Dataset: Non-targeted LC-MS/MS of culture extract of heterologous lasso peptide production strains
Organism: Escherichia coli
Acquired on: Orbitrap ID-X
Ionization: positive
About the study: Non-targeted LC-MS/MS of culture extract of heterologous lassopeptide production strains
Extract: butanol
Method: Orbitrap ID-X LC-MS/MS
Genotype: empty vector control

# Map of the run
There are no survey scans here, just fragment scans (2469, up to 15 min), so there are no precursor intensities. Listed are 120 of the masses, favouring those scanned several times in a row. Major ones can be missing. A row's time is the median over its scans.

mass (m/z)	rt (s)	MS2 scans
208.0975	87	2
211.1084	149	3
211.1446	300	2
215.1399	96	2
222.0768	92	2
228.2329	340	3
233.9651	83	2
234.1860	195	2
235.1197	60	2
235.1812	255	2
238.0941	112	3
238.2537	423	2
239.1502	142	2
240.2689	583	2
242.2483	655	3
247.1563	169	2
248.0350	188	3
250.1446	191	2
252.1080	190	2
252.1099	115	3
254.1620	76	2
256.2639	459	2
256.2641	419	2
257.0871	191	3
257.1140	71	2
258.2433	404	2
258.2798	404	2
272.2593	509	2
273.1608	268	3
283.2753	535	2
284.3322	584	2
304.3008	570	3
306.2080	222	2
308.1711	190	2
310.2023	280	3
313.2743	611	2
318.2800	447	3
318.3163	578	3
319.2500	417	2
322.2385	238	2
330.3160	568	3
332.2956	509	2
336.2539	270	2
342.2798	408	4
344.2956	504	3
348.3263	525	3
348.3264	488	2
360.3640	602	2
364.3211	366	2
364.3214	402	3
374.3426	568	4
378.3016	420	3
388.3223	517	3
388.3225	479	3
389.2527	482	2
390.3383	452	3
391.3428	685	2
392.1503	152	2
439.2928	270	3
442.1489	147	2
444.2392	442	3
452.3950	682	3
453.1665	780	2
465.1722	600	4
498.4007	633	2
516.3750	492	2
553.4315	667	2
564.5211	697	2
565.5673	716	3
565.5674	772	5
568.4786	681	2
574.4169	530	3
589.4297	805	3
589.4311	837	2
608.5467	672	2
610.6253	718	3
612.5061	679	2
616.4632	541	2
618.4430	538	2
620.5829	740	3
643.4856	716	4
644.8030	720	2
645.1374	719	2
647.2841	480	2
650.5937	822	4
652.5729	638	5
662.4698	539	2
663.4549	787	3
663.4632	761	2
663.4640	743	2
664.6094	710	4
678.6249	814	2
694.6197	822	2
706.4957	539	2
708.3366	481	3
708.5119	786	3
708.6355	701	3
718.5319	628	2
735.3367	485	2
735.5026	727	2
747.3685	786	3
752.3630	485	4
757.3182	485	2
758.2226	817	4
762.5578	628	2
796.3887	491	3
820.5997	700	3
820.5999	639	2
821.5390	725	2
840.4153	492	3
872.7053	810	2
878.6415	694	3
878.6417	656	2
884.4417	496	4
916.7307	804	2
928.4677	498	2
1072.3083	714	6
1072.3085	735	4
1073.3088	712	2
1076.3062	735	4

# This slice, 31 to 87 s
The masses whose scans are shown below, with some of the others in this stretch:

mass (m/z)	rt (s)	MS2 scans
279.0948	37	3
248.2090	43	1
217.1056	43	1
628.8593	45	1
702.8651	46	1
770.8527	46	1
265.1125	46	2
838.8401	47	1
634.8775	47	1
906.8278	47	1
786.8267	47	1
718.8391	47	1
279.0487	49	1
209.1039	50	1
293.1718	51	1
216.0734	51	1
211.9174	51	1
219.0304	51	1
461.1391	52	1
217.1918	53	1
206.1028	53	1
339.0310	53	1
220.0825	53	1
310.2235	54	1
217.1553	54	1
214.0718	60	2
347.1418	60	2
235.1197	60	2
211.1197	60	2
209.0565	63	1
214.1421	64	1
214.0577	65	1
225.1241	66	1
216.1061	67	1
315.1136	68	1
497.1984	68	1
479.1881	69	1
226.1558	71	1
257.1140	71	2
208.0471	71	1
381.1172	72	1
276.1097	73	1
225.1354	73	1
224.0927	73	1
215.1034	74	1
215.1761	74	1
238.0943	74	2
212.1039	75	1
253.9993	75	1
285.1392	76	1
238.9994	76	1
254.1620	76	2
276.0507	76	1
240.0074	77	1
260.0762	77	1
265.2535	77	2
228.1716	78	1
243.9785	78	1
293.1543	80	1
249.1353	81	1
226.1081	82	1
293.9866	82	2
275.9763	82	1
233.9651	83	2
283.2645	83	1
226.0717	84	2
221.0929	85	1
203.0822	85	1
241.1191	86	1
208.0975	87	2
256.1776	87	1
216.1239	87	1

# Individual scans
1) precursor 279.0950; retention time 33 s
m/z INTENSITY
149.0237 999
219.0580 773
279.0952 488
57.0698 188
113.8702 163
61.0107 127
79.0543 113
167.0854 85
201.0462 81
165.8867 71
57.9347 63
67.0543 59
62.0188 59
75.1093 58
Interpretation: Best ion formula, uncertain: C18H16OP+. Some main peaks are unassigned, so the spectrum may be mixed.

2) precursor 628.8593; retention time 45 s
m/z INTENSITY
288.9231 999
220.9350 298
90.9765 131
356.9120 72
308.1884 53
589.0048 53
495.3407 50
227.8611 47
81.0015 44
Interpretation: Reads as inorganic or metal-containing ion.

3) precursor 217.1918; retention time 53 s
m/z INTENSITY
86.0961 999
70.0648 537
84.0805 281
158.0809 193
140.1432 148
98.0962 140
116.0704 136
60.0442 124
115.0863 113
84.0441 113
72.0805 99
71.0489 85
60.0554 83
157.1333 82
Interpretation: Best ion formula, uncertain: C11H25N2O2+.
Peak formulas, by exact mass:
60.0442 = C2H6NO+
70.0648 = C4H8N+
71.0489 = C4H7O+
72.0805 = C4H10N+
84.0441 = C4H6NO+
84.0805 = C5H10N+
86.0961 = C5H12N+
98.0962 = C6H12N+
115.0863 = C5H11N2O+
116.0704 = C5H10NO2+
140.1432 = C9H18N+ loss of C2H7NO2
157.1333 = C8H17N2O+ loss of C3H8O

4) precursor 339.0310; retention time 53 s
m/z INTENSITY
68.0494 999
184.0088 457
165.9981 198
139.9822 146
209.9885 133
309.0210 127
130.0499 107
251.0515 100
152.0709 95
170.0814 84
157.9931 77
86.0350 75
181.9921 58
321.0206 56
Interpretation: Best ion formula, uncertain: C9H11N2O12+.
Peak formulas, by exact mass:
68.0494 = C4H6N+
130.0499 = C5H8NO3+
165.9981 = C3H4NO7+
181.9921 = C3H4NO8+
184.0088 = C3H6NO8+
209.9885 = C4H4NO9+
251.0515 = C7H11N2O8+ loss of C2O4
309.0210 = C8H9N2O11+ loss of CH2O
321.0206 = C9H9N2O11+ loss of H2O

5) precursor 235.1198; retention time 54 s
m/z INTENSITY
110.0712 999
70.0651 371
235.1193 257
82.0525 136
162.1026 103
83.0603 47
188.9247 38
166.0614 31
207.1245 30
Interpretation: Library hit: Cyclo(his-pro); C11H14N4O2; [M+H]+; O=C1NC(Cc2cnc[nH]2)C(=O)N2CCCC12. (Carboxylic acids and derivatives).
Peak formulas, by exact mass:
70.0651 = C4H8N+
83.0603 = C4H7N2+
110.0712 = C5H8N3+
162.1026 = C9H12N3+ loss of C2H3NO2
166.0614 = C7H8N3O2+ loss of C4H7N
207.1245 = C10H15N4O+ loss of CO
235.1193 = C11H15N4O2+ (precursor)

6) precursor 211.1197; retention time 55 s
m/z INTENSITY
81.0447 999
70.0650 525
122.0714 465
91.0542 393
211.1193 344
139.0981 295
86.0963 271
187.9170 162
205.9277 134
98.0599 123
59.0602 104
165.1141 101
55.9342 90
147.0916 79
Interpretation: C9H15N4O2+; most likely C9H14N4O2 as [M+H]+. No structure assigned.
Candidates for C9H14N4O2 [M+H]+, with the chance of each:
0.09 Cc1ncc(CNC(=O)C(C)O)c(N)n1 (in silico)
0.04 Cc1ncc(CN(C=O)CCO)c(N)n1
0.87 not listed
Peak formulas, by exact mass:
59.0602 = C2H7N2+
70.0650 = C4H8N+
81.0447 = C4H5N2+
86.0963 = C5H12N+
91.0542 = C7H7+
98.0599 = C5H8NO+
122.0714 = C6H8N3+ loss of C3H7NO2
139.0981 = C6H11N4+ loss of C3H4O2
165.1141 = C8H13N4+ loss of CH2O2
211.1193 = C9H15N4O2+ (precursor)

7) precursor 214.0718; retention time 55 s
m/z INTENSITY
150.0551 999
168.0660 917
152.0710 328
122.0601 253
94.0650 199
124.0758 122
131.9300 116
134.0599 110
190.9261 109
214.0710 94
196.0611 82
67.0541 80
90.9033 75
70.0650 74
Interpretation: C9H12NO5+; most likely C9H11NO5 as [M+H]+. No structure assigned.
Candidates for C9H11NO5 [M+H]+, with the chance of each:
0.09 Cc1ncc(CO)c(C(O)C(=O)O)c1O
0.08 2-[3-hydroxy-4,5-bis(hydroxymethyl)-2-pyridinyl]acetic acid, O=C(O)Cc1ncc(CO)c(CO)c1O
0.83 not listed
Peak formulas, by exact mass:
67.0541 = C5H7+
70.0650 = C4H8N+
94.0650 = C6H8N+
122.0601 = C7H8NO+ loss of C2H4O4
124.0758 = C7H10NO+ loss of C2H2O4
134.0599 = C8H8NO+ loss of CH4O4
150.0551 = C8H8NO2+ loss of CH2O2 + H2O
152.0710 = C8H10NO2+ loss of CH2O3
168.0660 = C8H10NO3+ loss of CH2O2
196.0611 = C9H10NO4+ loss of H2O
214.0710 = C9H12NO5+ (precursor)

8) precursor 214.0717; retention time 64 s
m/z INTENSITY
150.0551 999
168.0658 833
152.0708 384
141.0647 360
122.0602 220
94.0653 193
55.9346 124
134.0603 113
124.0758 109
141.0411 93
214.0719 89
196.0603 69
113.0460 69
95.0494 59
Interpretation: C9H12NO5+; most likely C9H11NO5 as [M+H]+. No structure assigned.
Candidates for C9H11NO5 [M+H]+, with the chance of each:
0.09 Cc1ncc(CO)c(C(O)C(=O)O)c1O
0.08 2-[3-hydroxy-4,5-bis(hydroxymethyl)-2-pyridinyl]acetic acid, O=C(O)Cc1ncc(CO)c(CO)c1O
0.83 not listed
Peak formulas, by exact mass:
94.0653 = C6H8N+
95.0494 = C6H7O+
122.0602 = C7H8NO+ loss of C2H4O4
124.0758 = C7H10NO+ loss of C2H2O4
134.0603 = C8H8NO+ loss of CH4O4
150.0551 = C8H8NO2+ loss of CH2O2 + H2O
152.0708 = C8H10NO2+ loss of CH2O3
168.0658 = C8H10NO3+ loss of CH2O2
196.0603 = C9H10NO4+ loss of H2O
214.0719 = C9H12NO5+ (precursor)

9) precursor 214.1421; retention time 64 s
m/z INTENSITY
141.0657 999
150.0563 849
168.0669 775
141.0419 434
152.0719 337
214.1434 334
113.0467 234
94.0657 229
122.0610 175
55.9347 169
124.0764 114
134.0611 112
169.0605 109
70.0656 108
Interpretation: Small ions: 141.0657 C6H9N2O2+.

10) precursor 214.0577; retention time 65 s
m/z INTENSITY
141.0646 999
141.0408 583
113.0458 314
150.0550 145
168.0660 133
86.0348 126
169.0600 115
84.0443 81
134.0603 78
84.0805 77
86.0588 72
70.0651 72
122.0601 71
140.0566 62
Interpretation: C6H8N5O4+; most likely C6H7N5O4 as [M+H]+. No structure assigned.
Peak formulas, by exact mass:
70.0651 = C4H8N+
84.0443 = C4H6NO+
141.0408 = C4H5N4O2+ loss of C2H3NO2
169.0600 = C5H7N5O2+•

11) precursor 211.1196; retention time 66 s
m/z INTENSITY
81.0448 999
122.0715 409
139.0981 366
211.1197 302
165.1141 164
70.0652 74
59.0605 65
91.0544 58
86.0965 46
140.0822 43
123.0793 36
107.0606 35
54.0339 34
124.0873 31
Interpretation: C9H15N4O2+; most likely C9H14N4O2 as [M+H]+. No structure assigned. Class: Diazines.
Candidates for C9H14N4O2 [M+H]+, with the chance of each:
0.19 Cc1ncc(CNC(=O)C(C)O)c(N)n1 (in silico)
0.81 not listed
Peak formulas, by exact mass:
59.0605 = C2H7N2+
70.0652 = C4H8N+
81.0448 = C4H5N2+
86.0965 = C5H12N+
91.0544 = C7H7+
122.0715 = C6H8N3+ loss of C3H7NO2
139.0981 = C6H11N4+ loss of C3H4O2
140.0822 = C6H10N3O+ loss of C3H5NO
165.1141 = C8H13N4+ loss of CH2O2
211.1197 = C9H15N4O2+ (precursor)

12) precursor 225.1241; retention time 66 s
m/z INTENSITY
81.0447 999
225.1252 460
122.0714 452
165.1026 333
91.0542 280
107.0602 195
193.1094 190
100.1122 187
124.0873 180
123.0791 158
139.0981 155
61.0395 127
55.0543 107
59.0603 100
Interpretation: Neutral losses: C2H4O2 to 165.1026. Small ions: 165.1026 C9H13N2O+, 107.0602 C6H7N2+, 100.1122 C6H14N+, 91.0542 C7H7+, 81.0447 C4H5N2+, 59.0603 C2H7N2+, 55.0543 C4H7+.

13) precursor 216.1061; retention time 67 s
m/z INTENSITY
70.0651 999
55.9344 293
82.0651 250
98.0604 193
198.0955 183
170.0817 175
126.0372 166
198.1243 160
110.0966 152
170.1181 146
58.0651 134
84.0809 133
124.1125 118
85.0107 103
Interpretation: C10H18NO2S+; most likely C10H17NO2S as [M+H]+. No structure assigned.
Peak formulas, by exact mass:
58.0651 = C3H8N+
70.0651 = C4H8N+
82.0651 = C5H8N+
84.0809 = C5H10N+
85.0107 = C4H5S+
98.0604 = C5H8NO+
110.0966 = C7H12N+
124.1125 = C8H14N+ loss of C2H4O2S
126.0372 = C6H8NS+ loss of C4H10O2
170.1181 = C9H16NO2+ loss of CH2S
198.0955 = C10H16NOS+ loss of H2O

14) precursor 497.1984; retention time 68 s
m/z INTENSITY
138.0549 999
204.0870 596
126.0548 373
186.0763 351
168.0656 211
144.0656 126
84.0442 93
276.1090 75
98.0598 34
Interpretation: Neutral formula C19H32N2O13 ([M+H]+); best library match (NAG)(NAM)-None, SMILES CC(=O)NC1C(OC2C(CO)OC(O)C(NC(C)=O)C2OC(C)C(=O)O)OC(CO)C(O)C1O. Class: Organic oxygen compounds / Organooxygen compounds.
Peak formulas, by exact mass:
84.0442 = C4H6NO+
98.0598 = C5H8NO+
126.0548 = C6H8NO2+
138.0549 = C7H8NO2+
144.0656 = C6H10NO3+
168.0656 = C8H10NO3+
186.0763 = C8H12NO4+
204.0870 = C8H14NO5+ HexNAc oxonium

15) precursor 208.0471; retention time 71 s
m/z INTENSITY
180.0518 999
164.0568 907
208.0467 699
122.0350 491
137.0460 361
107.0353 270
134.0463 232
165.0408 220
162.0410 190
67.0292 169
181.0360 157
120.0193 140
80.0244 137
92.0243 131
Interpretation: C7H6N5O3+; most likely C7H5N5O3 as [M+H]+. No structure assigned.
Candidates for C7H5N5O3 [M+H]+, with the chance of each:
0.23 Pterin-6-carboxylic acid, N=c1nc(O)c2nc(C(=O)O)cnc2[nH]1
0.77 not listed
Peak formulas, by exact mass:
67.0292 = C3H3N2+
80.0244 = C3H2N3+
92.0243 = C4H2N3+
107.0353 = C4H3N4+
122.0350 = C5H4N3O+ loss of C2H2N2O2
134.0463 = C5H4N5+ loss of C2H2O3
137.0460 = C5H5N4O+ loss of C2HNO2
162.0410 = C6H4N5O+ loss of CH2O2
164.0568 = C6H6N5O+ loss of CO2
165.0408 = C6H5N4O2+ loss of HNCO
180.0518 = C6H6N5O2+ loss of CO
181.0360 = C6H5N4O3+ loss of HCN
208.0467 = C7H6N5O3+ (precursor)

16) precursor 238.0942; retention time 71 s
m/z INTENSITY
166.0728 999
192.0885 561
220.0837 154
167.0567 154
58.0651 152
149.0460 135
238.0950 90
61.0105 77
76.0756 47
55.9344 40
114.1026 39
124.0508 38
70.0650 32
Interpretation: C9H12N5O3+; most likely C9H11N5O3 as [M+H]+. No structure assigned.
Peak formulas, by exact mass:
58.0651 = C3H8N+
149.0460 = C6H5N4O+ loss of C3H7NO2
166.0728 = C6H8N5O+ loss of C3H4O2
167.0567 = C6H7N4O2+ loss of C3H5NO
192.0885 = C8H10N5O+ loss of CH2O2
220.0837 = C9H10N5O2+ loss of H2O
238.0950 = C9H12N5O3+ (precursor)

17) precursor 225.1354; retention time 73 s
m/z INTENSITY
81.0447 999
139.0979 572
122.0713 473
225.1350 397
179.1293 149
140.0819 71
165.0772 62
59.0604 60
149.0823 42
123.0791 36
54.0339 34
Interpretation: C10H17N4O2+; most likely C10H16N4O2 as [M+H]+. No structure assigned. Class: Diazines.
Candidates for C10H16N4O2 [M+H]+, with the chance of each:
0.15 CCC(O)C(=O)NCc1cnc(C)nc1N (in silico)
0.85 not listed
Peak formulas, by exact mass:
59.0604 = C2H7N2+
81.0447 = C4H5N2+
122.0713 = C6H8N3+
139.0979 = C6H11N4+ loss of C4H6O2
140.0819 = C6H10N3O+ loss of C4H7NO
149.0823 = C7H9N4+ loss of C3H8O2
165.0772 = C7H9N4O+ loss of C3H8O
179.1293 = C9H15N4+ loss of CH2O2
225.1350 = C10H17N4O2+ (precursor)

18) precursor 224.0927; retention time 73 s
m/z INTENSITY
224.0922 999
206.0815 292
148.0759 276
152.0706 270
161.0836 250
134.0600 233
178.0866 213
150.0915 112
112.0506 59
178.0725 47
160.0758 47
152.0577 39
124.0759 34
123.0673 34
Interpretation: The ion is C11H14NO4+.
Peak formulas, by exact mass:
123.0673 = C7H9NO+•
124.0759 = C7H10NO+
134.0600 = C8H8NO+ loss of C3H6O3
148.0759 = C9H10NO+ loss of C2H4O3
150.0915 = C9H12NO+ loss of C2H2O3
152.0706 = C8H10NO2+ loss of C3H4O2
160.0758 = C10H10NO+ loss of CH2O2 + H2O
161.0836 = C10H11NO+•
178.0866 = C10H12NO2+ loss of CH2O2
206.0815 = C11H12NO3+ loss of H2O
224.0922 = C11H14NO4+ (precursor)

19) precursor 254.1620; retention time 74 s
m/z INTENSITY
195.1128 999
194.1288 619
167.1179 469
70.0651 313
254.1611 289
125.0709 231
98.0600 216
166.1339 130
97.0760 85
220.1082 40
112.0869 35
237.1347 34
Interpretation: The ion is C11H20N5O2+. Class: Carboxylic acids and derivatives.
Peak formulas, by exact mass:
70.0651 = C4H8N+
97.0760 = C5H9N2+
98.0600 = C5H8NO+
125.0709 = C6H9N2O+
166.1339 = C9H16N3+ loss of C2H4N2O2
167.1179 = C9H15N2O+ loss of C2H5N3O
194.1288 = C10H16N3O+ loss of CH4N2O
195.1128 = C10H15N2O2+ loss of CH5N3
254.1611 = C11H20N5O2+ (precursor)

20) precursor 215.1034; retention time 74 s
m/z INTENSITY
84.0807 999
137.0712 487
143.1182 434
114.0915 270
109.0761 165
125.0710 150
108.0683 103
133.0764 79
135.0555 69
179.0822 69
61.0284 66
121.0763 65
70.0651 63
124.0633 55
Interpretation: C9H15N2O4+; most likely C9H14N2O4 as [M+H]+. No structure assigned. Class: Diazines.
Candidates for C9H14N2O4 [M+H]+, with the chance of each:
0.11 1-(5-methylpyrazin-2-yl)butane-1,2,3,4-tetrol, Cc1cnc(C(O)C(O)C(O)CO)cn1
0.07 1-(6-methylpyrazin-2-yl)butane-1,2,3,4-tetrol, Cc1cncc(C(O)C(O)C(O)CO)n1
0.82 not listed
Peak formulas, by exact mass:
61.0284 = C2H5O2+
70.0651 = C4H8N+
84.0807 = C5H10N+
108.0683 = C6H8N2+•
109.0761 = C6H9N2+
114.0915 = C6H12NO+
121.0763 = C7H9N2+ loss of C2H6O4
125.0710 = C6H9N2O+ loss of C3H6O3
133.0764 = C8H9N2+
135.0555 = C7H7N2O+
137.0712 = C7H9N2O+ loss of C2H6O3
143.1182 = C7H15N2O+ loss of C2O3
179.0822 = C9H11N2O2+ loss of 2 H2O

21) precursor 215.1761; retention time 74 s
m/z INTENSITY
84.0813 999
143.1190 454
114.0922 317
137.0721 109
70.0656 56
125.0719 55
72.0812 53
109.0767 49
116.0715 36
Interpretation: The ion is C11H23N2O2+.
Peak formulas, by exact mass:
70.0656 = C4H8N+
72.0812 = C4H10N+
84.0813 = C5H10N+
109.0767 = C6H9N2+
114.0922 = C6H12NO+

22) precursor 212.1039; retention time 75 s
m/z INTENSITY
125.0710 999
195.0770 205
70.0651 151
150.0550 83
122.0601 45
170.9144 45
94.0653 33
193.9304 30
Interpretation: C9H14N3O3+; most likely C9H13N3O3 as [M+H]+. No structure assigned. Class: Carboxylic acids and derivatives.
Candidates for C9H13N3O3 [M+H]+, with the chance of each:
0.12 NC(=O)CC1NC(=O)C2CCCN2C1=O (in silico)
0.88 not listed
Peak formulas, by exact mass:
70.0651 = C4H8N+
122.0601 = C7H8NO+ loss of C2H6N2O2
125.0710 = C6H9N2O+ loss of C3H5NO2
150.0550 = C8H8NO2+ loss of CH6N2O
195.0770 = C9H11N2O3+ loss of NH3

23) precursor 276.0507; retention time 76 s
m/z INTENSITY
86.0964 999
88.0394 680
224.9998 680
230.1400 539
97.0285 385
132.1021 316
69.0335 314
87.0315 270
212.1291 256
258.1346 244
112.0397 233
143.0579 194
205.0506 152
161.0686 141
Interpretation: Appears at about the same time as scan 16, and the two masses fit one molecule, C9H11N5O3, as [M+H]+ there and [M+K]+ here. Without that clue: Small ions: 112.0397 C5H6NO2+, 97.0285 C5H5O2+, 88.0394 C3H6NO2+, 69.0335 C4H5O+.

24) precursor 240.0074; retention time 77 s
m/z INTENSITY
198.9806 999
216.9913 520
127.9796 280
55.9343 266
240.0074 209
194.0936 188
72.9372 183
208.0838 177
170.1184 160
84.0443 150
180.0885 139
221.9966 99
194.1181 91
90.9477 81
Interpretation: Not annotated.

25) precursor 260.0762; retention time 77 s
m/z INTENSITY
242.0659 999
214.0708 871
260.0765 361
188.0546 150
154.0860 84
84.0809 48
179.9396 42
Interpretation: Elutes with scan 16, and together they fit one molecule, C9H11N5O3, as [M+H]+ there and [M+Na]+ here. So this ion is probably C9H11N5NaO3+.
Peak formulas, by exact mass:
84.0809 = C5H10N+
188.0546 = C6H7N5NaO+ loss of C3H4O2
214.0708 = C8H9N5NaO+ loss of CH2O2
260.0765 = C9H11N5NaO3+ (precursor)

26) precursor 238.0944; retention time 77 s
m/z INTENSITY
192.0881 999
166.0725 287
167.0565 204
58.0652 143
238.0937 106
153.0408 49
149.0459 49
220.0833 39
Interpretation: C9H12N5O3+; most likely C9H11N5O3 as [M+H]+. No structure assigned.
Peak formulas, by exact mass:
58.0652 = C3H8N+
149.0459 = C6H5N4O+ loss of C3H7NO2
153.0408 = C5H5N4O2+ loss of C4H7NO
166.0725 = C6H8N5O+ loss of C3H4O2
167.0565 = C6H7N4O2+ loss of C3H5NO
192.0881 = C8H10N5O+ loss of CH2O2
238.0937 = C9H12N5O3+ (precursor)

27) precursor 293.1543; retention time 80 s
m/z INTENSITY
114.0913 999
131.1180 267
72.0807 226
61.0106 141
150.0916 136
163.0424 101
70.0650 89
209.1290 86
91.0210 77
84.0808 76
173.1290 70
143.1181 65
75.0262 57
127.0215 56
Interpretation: Best ion formula, uncertain: C12H25N2O4S+.
Peak formulas, by exact mass:
61.0106 = C2H5S+
70.0650 = C4H8N+
72.0807 = C4H10N+
75.0262 = C3H7S+
84.0808 = C5H10N+
91.0210 = C3H7OS+
114.0913 = C6H12NO+
127.0215 = C6H7OS+
131.1180 = C6H15N2O+
143.1181 = C7H15N2O+
150.0916 = C9H12NO+
163.0424 = C6H11O3S+
173.1290 = C8H17N2O2+
209.1290 = C11H17N2O2+

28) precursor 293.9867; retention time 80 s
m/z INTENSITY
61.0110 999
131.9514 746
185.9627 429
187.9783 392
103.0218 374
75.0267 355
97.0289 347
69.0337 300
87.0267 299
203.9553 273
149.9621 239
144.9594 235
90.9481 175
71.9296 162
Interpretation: Reads as inorganic or metal-containing ion.

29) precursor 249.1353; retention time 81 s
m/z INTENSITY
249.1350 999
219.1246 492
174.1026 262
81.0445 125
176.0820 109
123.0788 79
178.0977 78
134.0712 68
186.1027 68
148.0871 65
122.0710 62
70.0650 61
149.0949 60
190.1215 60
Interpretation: Best ion formula, uncertain: C12H17N4O2+.
Peak formulas, by exact mass:
70.0650 = C4H8N+
81.0445 = C4H5N2+
122.0710 = C6H8N3+
123.0788 = C6H9N3+•
134.0712 = C7H8N3+
148.0871 = C8H10N3+
149.0949 = C8H11N3+•
174.1026 = C10H12N3+ loss of C2H5NO2
176.0820 = C9H10N3O+ loss of C3H7NO
178.0977 = C9H12N3O+ loss of C3H5NO
186.1027 = C11H12N3+ loss of CH5NO2
190.1215 = C10H14N4+•
219.1246 = C11H15N4O+ loss of CH2O
249.1350 = C12H17N4O2+ (precursor)

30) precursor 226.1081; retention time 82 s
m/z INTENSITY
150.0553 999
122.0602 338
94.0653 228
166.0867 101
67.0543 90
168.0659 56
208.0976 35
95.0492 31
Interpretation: C11H16NO4+; most likely C11H15NO4 as [M+H]+. No structure assigned. Class: Benzene and substituted derivatives.
Peak formulas, by exact mass:
67.0543 = C5H7+
94.0653 = C6H8N+
122.0602 = C7H8NO+
150.0553 = C8H8NO2+ loss of C3H8O2
166.0867 = C9H12NO2+ loss of C2H4O2
168.0659 = C8H10NO3+ loss of C3H6O

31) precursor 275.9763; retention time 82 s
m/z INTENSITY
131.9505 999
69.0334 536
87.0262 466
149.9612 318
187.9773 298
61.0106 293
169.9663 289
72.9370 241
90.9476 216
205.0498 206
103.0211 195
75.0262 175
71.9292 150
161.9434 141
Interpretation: Reads as inorganic or metal-containing ion.

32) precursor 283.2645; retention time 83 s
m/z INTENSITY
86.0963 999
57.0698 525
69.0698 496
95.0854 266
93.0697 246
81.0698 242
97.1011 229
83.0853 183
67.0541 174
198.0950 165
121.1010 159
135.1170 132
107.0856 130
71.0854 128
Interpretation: Small ions: 97.1011 C7H13+, 95.0854 C7H11+, 83.0853 C6H11+, 81.0698 C6H9+, 71.0854 C5H11+, 69.0698 C5H9+, 67.0541 C5H7+, 57.0698 C4H9+.

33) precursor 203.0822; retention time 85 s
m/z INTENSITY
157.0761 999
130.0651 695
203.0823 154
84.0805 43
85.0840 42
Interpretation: The ion is C11H11N2O2+.
Candidates for C11H10N2O2 [M+H]+, with the chance of each:
0.11 Imino-tryptophan, N=C(Cc1c[nH]c2ccccc12)C(=O)O
0.89 not listed
Peak formulas, by exact mass:
130.0651 = C9H8N+ loss of C2H3NO2
157.0761 = C10H9N2+ loss of CH2O2
203.0823 = C11H11N2O2+ (precursor)

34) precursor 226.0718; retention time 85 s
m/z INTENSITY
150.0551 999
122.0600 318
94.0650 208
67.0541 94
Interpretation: C10H12NO5+; most likely C10H11NO5 as [M+H]+. No structure assigned.
Peak formulas, by exact mass:
67.0541 = C5H7+
94.0650 = C6H8N+
122.0600 = C7H8NO+
150.0551 = C8H8NO2+ loss of C2H4O3

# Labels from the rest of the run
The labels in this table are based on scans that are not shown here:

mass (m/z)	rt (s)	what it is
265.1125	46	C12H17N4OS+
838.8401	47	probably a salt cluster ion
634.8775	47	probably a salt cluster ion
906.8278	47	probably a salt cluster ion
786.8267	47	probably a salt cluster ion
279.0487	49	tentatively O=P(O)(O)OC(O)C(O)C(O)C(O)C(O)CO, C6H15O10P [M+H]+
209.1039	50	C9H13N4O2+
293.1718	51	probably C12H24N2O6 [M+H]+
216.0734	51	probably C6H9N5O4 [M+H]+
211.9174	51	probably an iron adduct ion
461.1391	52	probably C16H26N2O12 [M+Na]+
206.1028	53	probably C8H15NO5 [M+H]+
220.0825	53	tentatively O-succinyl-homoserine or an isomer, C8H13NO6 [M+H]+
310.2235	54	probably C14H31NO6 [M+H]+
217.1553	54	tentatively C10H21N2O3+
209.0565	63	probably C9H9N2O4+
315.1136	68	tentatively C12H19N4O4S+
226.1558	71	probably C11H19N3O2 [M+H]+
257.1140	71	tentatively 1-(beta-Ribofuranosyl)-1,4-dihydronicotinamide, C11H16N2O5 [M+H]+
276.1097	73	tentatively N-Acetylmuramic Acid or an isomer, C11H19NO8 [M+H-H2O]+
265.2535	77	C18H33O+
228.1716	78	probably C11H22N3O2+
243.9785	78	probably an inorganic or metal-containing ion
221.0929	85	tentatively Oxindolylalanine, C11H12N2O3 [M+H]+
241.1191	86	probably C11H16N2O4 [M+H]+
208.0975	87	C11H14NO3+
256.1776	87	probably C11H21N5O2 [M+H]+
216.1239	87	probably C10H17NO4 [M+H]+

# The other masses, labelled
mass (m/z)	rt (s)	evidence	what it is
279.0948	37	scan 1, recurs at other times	tentatively C18H16OP+ (the spectrum may be mixed) (perhaps background, or a peak's tail)
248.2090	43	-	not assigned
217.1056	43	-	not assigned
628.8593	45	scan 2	probably an inorganic or metal-containing ion
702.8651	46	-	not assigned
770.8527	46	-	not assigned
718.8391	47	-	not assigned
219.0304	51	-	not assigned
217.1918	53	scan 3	tentatively C11H25N2O2+
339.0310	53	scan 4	tentatively C9H11N2O12+
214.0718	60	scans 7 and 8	probably C9H11NO5 [M+H]+
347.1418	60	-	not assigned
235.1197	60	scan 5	putatively Cyclo(his-pro), C11H14N4O2 [M+H]+
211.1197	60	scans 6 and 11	probably C9H14N4O2 [M+H]+
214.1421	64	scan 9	not assigned
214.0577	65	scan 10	probably C6H7N5O4 [M+H]+
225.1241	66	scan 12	not assigned
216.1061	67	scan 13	probably C10H17NO2S [M+H]+
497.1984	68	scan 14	putatively (NAG)(NAM)-None, C19H32N2O13 [M+H]+
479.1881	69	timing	probably [M+H-H2O]+ of the molecule that gives 497.1984 (putatively (NAG)(NAM)-None)
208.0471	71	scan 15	probably C7H5N5O3 [M+H]+
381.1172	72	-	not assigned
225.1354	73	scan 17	probably C10H16N4O2 [M+H]+
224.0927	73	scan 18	C11H14NO4+
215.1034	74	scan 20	probably C9H14N2O4 [M+H]+
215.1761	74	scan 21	C11H23N2O2+
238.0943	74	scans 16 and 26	probably C9H11N5O3 [M+H]+
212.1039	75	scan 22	probably C9H13N3O3 [M+H]+
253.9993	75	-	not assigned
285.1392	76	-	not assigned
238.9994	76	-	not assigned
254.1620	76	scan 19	C11H20N5O2+
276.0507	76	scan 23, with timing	probably [M+K]+ of the molecule that gives 238.0943 (C9H11N5O3)
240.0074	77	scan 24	not assigned
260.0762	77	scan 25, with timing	probably [M+Na]+ of the molecule that gives 238.0943 (C9H11N5O3)
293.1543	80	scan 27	tentatively C12H25N2O4S+
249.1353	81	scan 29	tentatively C12H17N4O2+
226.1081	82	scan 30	probably C11H15NO4 [M+H]+
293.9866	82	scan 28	probably an inorganic or metal-containing ion
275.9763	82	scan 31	probably an inorganic or metal-containing ion
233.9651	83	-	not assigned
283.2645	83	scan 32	not assigned
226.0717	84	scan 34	probably C10H11NO5 [M+H]+
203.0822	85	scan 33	C11H11N2O2+

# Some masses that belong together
- At 68 s, 2 masses probably come from one molecule, putatively (NAG)(NAM)-None (C19H32N2O13): 497.1984 [M+H]+ and 479.1881 [M+H-H2O]+.
- At 74 s, 3 masses probably come from one molecule, C9H11N5O3: 238.0943 [M+H]+, 260.0762 [M+Na]+ and 276.0507 [M+K]+.